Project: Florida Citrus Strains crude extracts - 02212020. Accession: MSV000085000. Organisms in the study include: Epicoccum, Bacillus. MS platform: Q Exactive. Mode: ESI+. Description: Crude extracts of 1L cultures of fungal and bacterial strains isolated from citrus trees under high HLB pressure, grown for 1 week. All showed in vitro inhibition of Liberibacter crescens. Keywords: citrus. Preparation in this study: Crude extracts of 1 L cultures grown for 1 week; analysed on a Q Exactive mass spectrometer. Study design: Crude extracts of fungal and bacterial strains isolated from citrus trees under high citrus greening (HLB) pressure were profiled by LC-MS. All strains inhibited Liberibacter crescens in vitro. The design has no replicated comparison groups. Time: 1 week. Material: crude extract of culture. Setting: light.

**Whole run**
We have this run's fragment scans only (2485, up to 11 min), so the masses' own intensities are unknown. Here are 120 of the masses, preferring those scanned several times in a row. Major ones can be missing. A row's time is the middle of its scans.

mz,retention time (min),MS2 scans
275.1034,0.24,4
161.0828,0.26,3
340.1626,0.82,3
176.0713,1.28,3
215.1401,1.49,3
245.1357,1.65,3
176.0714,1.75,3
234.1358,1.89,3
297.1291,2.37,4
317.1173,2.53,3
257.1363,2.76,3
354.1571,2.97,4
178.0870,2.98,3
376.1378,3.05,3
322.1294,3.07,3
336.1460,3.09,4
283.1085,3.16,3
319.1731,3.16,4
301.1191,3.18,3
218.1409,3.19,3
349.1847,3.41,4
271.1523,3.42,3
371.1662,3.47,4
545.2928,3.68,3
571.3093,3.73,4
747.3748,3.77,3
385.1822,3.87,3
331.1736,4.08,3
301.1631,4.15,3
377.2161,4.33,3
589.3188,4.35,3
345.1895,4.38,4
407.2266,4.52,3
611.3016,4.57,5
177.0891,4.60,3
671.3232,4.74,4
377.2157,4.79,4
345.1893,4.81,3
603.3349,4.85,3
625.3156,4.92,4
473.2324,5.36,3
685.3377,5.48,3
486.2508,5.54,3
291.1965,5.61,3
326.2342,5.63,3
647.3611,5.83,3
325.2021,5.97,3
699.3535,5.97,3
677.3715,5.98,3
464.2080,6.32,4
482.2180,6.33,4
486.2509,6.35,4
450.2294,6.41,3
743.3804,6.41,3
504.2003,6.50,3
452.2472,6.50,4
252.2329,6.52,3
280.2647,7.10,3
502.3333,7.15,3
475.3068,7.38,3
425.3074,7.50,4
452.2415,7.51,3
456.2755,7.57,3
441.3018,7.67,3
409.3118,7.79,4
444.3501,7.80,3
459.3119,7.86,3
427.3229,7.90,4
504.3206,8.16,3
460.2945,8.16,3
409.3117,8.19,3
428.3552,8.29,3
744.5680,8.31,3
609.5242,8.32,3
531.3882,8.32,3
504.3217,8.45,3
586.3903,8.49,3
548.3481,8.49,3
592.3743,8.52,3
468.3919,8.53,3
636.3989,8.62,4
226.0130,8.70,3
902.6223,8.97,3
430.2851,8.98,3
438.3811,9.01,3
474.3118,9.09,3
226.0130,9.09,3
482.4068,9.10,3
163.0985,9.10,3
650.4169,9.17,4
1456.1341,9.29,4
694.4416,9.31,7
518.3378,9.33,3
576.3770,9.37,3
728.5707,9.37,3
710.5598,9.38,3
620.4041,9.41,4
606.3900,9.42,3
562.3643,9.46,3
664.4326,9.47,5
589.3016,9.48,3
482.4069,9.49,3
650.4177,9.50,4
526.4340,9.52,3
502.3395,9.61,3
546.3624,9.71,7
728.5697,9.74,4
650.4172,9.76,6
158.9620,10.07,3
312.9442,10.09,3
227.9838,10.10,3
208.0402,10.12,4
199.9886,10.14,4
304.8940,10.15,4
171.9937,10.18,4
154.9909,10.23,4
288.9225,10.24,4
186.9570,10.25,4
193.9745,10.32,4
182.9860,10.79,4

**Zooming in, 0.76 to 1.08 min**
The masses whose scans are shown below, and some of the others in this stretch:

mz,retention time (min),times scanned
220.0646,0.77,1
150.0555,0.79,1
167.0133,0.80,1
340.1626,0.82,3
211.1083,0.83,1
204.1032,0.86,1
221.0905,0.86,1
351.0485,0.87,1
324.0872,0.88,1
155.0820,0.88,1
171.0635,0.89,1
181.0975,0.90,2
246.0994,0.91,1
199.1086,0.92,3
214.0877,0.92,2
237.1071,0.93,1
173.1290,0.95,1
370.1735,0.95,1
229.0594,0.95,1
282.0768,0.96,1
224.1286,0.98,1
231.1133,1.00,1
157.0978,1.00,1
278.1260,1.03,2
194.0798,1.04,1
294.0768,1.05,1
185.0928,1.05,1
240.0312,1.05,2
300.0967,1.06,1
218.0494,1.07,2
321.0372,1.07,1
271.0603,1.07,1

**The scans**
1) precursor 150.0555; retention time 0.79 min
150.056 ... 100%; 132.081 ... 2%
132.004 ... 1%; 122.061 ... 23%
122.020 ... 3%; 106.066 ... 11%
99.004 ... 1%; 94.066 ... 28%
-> The ion is C8H8NO2+. Class: Pyridines and derivatives.
Fragment ions:
  150.056 precursor
  122.061 C7H8NO+ loss of CO
  106.066 C7H8N+ loss of CO2
  94.066 C6H8N+ loss of C2O2

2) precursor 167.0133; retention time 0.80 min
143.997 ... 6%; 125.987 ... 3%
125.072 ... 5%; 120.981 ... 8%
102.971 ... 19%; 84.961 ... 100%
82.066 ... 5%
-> Likely calcium adduct ion: CaC5H7N2O2+.

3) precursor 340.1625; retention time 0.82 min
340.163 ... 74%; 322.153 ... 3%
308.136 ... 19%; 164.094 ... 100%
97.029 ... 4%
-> Ion C14H22N5O5+, likely [M+H]+ of C14H21N5O5; structure open.
Fragment ions:
  340.163 precursor
  308.136 C13H18N5O4+ loss of CH4O
  164.094 C7H10N5+

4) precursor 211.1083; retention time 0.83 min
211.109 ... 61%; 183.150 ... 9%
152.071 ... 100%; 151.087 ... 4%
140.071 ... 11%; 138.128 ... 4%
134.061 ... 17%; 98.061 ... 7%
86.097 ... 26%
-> [M+H]+ of C10H14N2O3; best candidate, uncertain: CC(=O)NCc1c(CO)cnc(C)c1O.
Fragment ions:
  211.109 precursor
  152.071 C8H10NO2+ loss of C2H5NO
  140.071 C7H10NO2+ loss of C3H5NO
  134.061 C8H8NO+ loss of C2H7NO2
  98.061 C5H8NO+
  86.097 C5H12N+
Chance of each structure for C10H14N2O3 [M+H]+:
  60% CC(=O)NCc1c(CO)cnc(C)c1O
  4% CC(=O)NCc1c(C)cc(C)n(O)c1=O
  36% none of these

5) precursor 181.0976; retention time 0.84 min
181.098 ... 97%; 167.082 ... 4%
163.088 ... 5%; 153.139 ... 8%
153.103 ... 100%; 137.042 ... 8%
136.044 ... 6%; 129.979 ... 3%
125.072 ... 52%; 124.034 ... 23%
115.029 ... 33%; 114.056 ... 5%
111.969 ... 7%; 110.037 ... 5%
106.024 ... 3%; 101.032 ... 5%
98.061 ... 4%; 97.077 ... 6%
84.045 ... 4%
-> The ion is C9H13N2O2+.
Fragment ions:
  181.098 precursor
  167.082 C8H11N2O2+ loss of CH2
  163.088 C9H11N2O+ loss of H2O
  153.103 C8H13N2O+ loss of CO
  125.072 C6H9N2O+ loss of C3H4O
  114.056 C5H8NO2+ loss of C4H5N
  98.061 C5H8NO+ loss of C4H5NO
  97.077 C5H9N2+ loss of C4H4O2
  84.045 C4H6NO+ loss of C5H7NO

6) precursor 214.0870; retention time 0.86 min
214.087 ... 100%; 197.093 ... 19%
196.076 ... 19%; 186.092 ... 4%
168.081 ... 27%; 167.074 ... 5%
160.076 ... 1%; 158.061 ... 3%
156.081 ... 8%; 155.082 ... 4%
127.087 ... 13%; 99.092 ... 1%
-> Ion C13H12NO2+, likely [M+H]+ of C13H11NO2; structure open.
Fragment ions:
  214.087 precursor
  196.076 C13H10NO+ loss of H2O
  186.092 C12H12NO+ loss of CO
  168.081 C12H10N+ loss of CH2O2
  167.074 C12H9N+•
  158.061 C10H8NO+ loss of C3H4O
  156.081 C11H10N+ loss of C2H2O2

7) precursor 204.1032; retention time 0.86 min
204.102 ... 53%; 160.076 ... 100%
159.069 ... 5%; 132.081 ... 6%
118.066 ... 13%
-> The ion is C12H14NO2+.
Fragment ions:
  204.102 precursor
  160.076 C10H10NO+ loss of C2H4O
  132.081 C9H10N+ loss of C3H4O2
  118.066 C8H8N+ loss of C4H6O2
Chance of each structure for C12H13NO2 [M+H]+:
  23% 2-(2-methylquinolin-4-yl)oxyethanol, Cc1cc(OCCO)c2ccccc2n1
  77% none of these

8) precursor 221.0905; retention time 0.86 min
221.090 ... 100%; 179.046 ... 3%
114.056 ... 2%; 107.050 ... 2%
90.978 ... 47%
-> Best ion formula, uncertain: C9H14N2NaO3+. This ion alone may not settle the call.

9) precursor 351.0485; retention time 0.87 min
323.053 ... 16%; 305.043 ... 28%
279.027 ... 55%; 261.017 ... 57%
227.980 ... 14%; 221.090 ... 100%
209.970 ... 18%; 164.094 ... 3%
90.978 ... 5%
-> Neutral losses: CO to 323.053, CH2O2 to 305.043.

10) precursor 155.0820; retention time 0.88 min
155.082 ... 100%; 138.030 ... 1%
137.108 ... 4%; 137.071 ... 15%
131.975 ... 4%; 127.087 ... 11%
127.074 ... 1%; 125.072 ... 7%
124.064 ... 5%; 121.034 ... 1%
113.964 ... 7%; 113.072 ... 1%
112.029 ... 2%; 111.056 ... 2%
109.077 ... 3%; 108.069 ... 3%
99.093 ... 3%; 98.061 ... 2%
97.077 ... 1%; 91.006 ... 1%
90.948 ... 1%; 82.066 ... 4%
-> Ion C7H11N2O2+, likely [M+H]+ of C7H10N2O2; structure open. Class: Diazines.
Fragment ions:
  155.082 precursor
  137.071 C7H9N2O+ loss of H2O
  127.087 C6H11N2O+ loss of CO
  125.072 C6H9N2O+ loss of CH2O
  124.064 C6H8N2O+•
  113.072 C5H9N2O+ loss of C2H2O
  111.056 C5H7N2O+ loss of C2H4O
  109.077 C6H9N2+ loss of CH2O2
  108.069 C6H8N2+•
  99.093 C5H11N2+ loss of C2O2
  98.061 C5H8NO+ loss of C2H3NO
  97.077 C5H9N2+ loss of C2H2O2
  82.066 C5H8N+ loss of C2H3NO2

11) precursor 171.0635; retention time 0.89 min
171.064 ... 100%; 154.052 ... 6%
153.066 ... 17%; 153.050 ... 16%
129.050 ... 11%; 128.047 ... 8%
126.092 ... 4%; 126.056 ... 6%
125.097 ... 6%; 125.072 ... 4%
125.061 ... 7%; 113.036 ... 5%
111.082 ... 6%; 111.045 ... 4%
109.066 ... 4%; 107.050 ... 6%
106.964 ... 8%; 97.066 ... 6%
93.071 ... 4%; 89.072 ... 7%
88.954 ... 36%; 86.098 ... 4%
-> Small ions: 126.056 C6H8NO2+, 125.072 C6H9N2O+.

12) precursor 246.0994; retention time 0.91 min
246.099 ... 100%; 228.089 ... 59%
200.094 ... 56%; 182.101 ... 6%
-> Best ion formula, uncertain: C11H12N5O2+.
Fragment ions:
  246.099 precursor
  228.089 C11H10N5O+ loss of H2O
  200.094 C10H10N5+ loss of CH2O2
Chance of each structure for C11H11N5O2 [M+H]+:
  12% CC1=CC(O)N(c2ncnc3c2ncn3C)C1=O (in silico)
  3% CNc1nc2[nH]c(C(=O)O)cc2c2c1ncn2C
  85% none of these

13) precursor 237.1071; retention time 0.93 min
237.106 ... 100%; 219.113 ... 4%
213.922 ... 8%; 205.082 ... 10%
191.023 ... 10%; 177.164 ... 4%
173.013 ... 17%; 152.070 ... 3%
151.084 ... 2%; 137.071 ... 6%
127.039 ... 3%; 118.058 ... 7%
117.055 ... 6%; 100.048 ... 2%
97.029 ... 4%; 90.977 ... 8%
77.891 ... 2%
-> Small ions: 117.055 C5H9O3+.

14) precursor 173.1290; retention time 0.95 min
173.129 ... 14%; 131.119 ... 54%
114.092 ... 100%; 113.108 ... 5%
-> The ion is C8H17N2O2+. Class: Carboxylic acids and derivatives.
Fragment ions:
  173.129 precursor
  131.119 C6H15N2O+ loss of C2H2O
  114.092 C6H12NO+ loss of C2H5NO
  113.108 C6H13N2+ loss of C2H4O2

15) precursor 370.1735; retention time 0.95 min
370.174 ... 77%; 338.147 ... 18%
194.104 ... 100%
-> Best ion formula, uncertain: C15H24N5O6+.
Fragment ions:
  370.174 precursor
  338.147 C14H20N5O5+ loss of CH4O
  194.104 C8H12N5O+

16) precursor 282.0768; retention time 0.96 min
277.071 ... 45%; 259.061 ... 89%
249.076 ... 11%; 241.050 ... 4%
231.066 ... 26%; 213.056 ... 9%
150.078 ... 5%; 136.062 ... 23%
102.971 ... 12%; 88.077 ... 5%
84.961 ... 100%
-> Small ions: 150.078 C6H8N5+, 136.062 C5H6N5+, 88.077 C4H10NO+. Possible markers: 136.062 (protonated adenine).

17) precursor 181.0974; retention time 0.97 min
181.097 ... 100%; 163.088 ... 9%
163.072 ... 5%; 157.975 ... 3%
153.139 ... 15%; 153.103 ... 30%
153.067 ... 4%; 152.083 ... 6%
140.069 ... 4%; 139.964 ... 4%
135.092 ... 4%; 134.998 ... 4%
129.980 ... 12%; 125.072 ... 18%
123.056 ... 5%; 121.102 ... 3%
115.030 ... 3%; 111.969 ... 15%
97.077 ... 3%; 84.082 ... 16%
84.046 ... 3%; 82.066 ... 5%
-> Best ion formula, uncertain: C9H13N2O2+.
Fragment ions:
  181.097 precursor
  163.088 C9H11N2O+ loss of H2O
  153.103 C8H13N2O+ loss of CO
  153.067 C7H9N2O2+ loss of C2H4
  135.092 C8H11N2+ loss of CH2O2
  125.072 C6H9N2O+ loss of C3H4O
  123.056 C6H7N2O+ loss of C3H6O
  97.077 C5H9N2+ loss of C4H4O2
  84.082 C5H10N+ loss of C4H3NO2
  84.046 C4H6NO+ loss of C5H7NO
  82.066 C5H8N+ loss of C4H5NO2

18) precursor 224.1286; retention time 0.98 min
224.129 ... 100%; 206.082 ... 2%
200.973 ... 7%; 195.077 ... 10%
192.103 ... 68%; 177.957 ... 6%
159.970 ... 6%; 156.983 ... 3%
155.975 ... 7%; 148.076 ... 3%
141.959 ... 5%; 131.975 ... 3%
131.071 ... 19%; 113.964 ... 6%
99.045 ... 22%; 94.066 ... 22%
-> The ion is C12H18NO3+.
Fragment ions:
  224.129 precursor
  192.103 C11H14NO2+ loss of CH4O
  131.071 C6H11O3+ loss of C6H7N
  99.045 C5H7O2+
  94.066 C6H8N+

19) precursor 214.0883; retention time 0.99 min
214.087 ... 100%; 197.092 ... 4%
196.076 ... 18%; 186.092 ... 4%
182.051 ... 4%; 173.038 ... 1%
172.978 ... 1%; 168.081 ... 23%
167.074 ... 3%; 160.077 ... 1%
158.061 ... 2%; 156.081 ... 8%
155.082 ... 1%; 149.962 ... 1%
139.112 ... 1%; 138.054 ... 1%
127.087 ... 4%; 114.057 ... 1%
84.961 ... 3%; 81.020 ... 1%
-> Ion C13H12NO2+, likely [M+H]+ of C13H11NO2; structure open.
Fragment ions:
  214.087 precursor
  196.076 C13H10NO+ loss of H2O
  186.092 C12H12NO+ loss of CO
  168.081 C12H10N+ loss of CH2O2
  167.074 C12H9N+•
  160.077 C10H10NO+ loss of C3H2O
  158.061 C10H8NO+ loss of C3H4O
  156.081 C11H10N+ loss of C2H2O2

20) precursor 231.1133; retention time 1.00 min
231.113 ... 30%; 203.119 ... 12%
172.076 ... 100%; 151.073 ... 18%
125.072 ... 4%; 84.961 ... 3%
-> Ion C13H15N2O2+, likely [M+H]+ of C13H14N2O2; structure open.
Fragment ions:
  231.113 precursor
  203.119 C12H15N2O+ loss of CO
  172.076 C11H10NO+ loss of C2H5NO
  125.072 C6H9N2O+
Chance of each structure for C13H11NO2 [M+NH4]+:
  11% balazipone, CC(=O)C(=Cc1cccc(C#N)c1)C(C)=O
  89% none of these

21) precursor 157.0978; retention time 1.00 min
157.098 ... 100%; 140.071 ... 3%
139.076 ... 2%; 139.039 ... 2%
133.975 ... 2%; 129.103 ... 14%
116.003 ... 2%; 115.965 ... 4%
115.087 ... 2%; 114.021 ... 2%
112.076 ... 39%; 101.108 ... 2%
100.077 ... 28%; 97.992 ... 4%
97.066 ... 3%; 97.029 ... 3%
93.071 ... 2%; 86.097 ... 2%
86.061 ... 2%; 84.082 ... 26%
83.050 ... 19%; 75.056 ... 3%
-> Ion C7H13N2O2+, likely [M+H]+ of C7H12N2O2; structure open. Class: Carboxylic acids and derivatives.
Fragment ions:
  157.098 precursor
  140.071 C7H10NO2+ loss of NH3
  129.103 C6H13N2O+ loss of CO
  115.087 C5H11N2O+ loss of C2H2O
  112.076 C6H10NO+ loss of CH3NO
  101.108 C5H13N2+ loss of C2O2
  100.077 C5H10NO+ loss of C2H3NO
  97.066 C6H9O+ loss of CH4N2O
  97.029 C5H5O2+ loss of C2H8N2
  86.097 C5H12N+ loss of C2HNO2
  86.061 C4H8NO+ loss of C3H5NO
  84.082 C5H10N+ loss of C2H3NO2
  83.050 C5H7O+ loss of C2H6N2O
  75.056 C2H7N2O+ loss of C5H6O

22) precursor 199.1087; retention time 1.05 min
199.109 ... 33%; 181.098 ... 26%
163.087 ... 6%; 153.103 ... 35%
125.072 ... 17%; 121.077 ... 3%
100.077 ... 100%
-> Ion C9H15N2O3+, likely [M+H]+ of C9H14N2O3; structure open.
Fragment ions:
  199.109 precursor
  181.098 C9H13N2O2+ loss of H2O
  163.087 C9H11N2O+ loss of 2 H2O
  153.103 C8H13N2O+ loss of CH2O2
  125.072 C6H9N2O+ loss of C3H6O2
  100.077 C5H10NO+ loss of C4H5NO2
Chance of each structure for C9H14N2O3 [M+H]+:
  10% 2-Methyl-3-(2',3',4'-trihydroxybutyl)pyrazine, Cc1nccnc1CC(O)C(O)CO
  8% 4-(6-methylpyrazin-2-yl)butane-1,2,3-triol, Cc1cncc(CC(O)C(O)CO)n1
  82% none of these

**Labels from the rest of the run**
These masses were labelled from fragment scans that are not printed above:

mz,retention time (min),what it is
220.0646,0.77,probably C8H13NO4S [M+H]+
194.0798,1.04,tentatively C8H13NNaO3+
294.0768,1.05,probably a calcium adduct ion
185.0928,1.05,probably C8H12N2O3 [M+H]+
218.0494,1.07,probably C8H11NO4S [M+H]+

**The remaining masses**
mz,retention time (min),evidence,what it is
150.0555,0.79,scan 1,C8H8NO2+
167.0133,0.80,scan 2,probably a calcium adduct ion
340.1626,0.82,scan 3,probably C14H21N5O5 [M+H]+
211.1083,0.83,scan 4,"tentatively CC(=O)NCc1c(CO)cnc(C)c1O, C10H14N2O3 [M+H]+"
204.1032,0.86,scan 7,C12H14NO2+
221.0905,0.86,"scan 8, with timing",probably [M+Na]+ of the molecule that gives 199.1086 (C9H14N2O3)
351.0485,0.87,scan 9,not assigned
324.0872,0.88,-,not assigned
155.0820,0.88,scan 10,probably C7H10N2O2 [M+H]+
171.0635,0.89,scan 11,not assigned
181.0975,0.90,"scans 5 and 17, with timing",probably [M+H-H2O]+ of the molecule that gives 199.1086 (C9H14N2O3)
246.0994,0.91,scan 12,tentatively C11H12N5O2+
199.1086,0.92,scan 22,probably C9H14N2O3 [M+H]+
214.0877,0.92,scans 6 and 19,probably C13H11NO2 [M+H]+
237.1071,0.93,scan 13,not assigned
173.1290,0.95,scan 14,C8H17N2O2+
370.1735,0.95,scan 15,tentatively C15H24N5O6+
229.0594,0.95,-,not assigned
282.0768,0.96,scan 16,not assigned
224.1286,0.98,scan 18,C12H18NO3+
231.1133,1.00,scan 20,probably C13H14N2O2 [M+H]+
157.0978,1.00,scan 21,probably C7H12N2O2 [M+H]+
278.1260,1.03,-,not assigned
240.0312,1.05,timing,probably [M+Na]+ of the molecule that gives 218.0494 (C8H11NO4S)
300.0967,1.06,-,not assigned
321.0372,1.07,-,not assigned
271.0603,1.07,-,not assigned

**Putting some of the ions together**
- At 0.92 min, 3 masses probably come from one molecule, C9H14N2O3: 199.1086 [M+H]+, 221.0905 [M+Na]+ and 181.0975 [M+H-H2O]+.
- At 1.07 min, 2 masses probably come from one molecule, C8H11NO4S: 218.0494 [M+H]+ and 240.0312 [M+Na]+.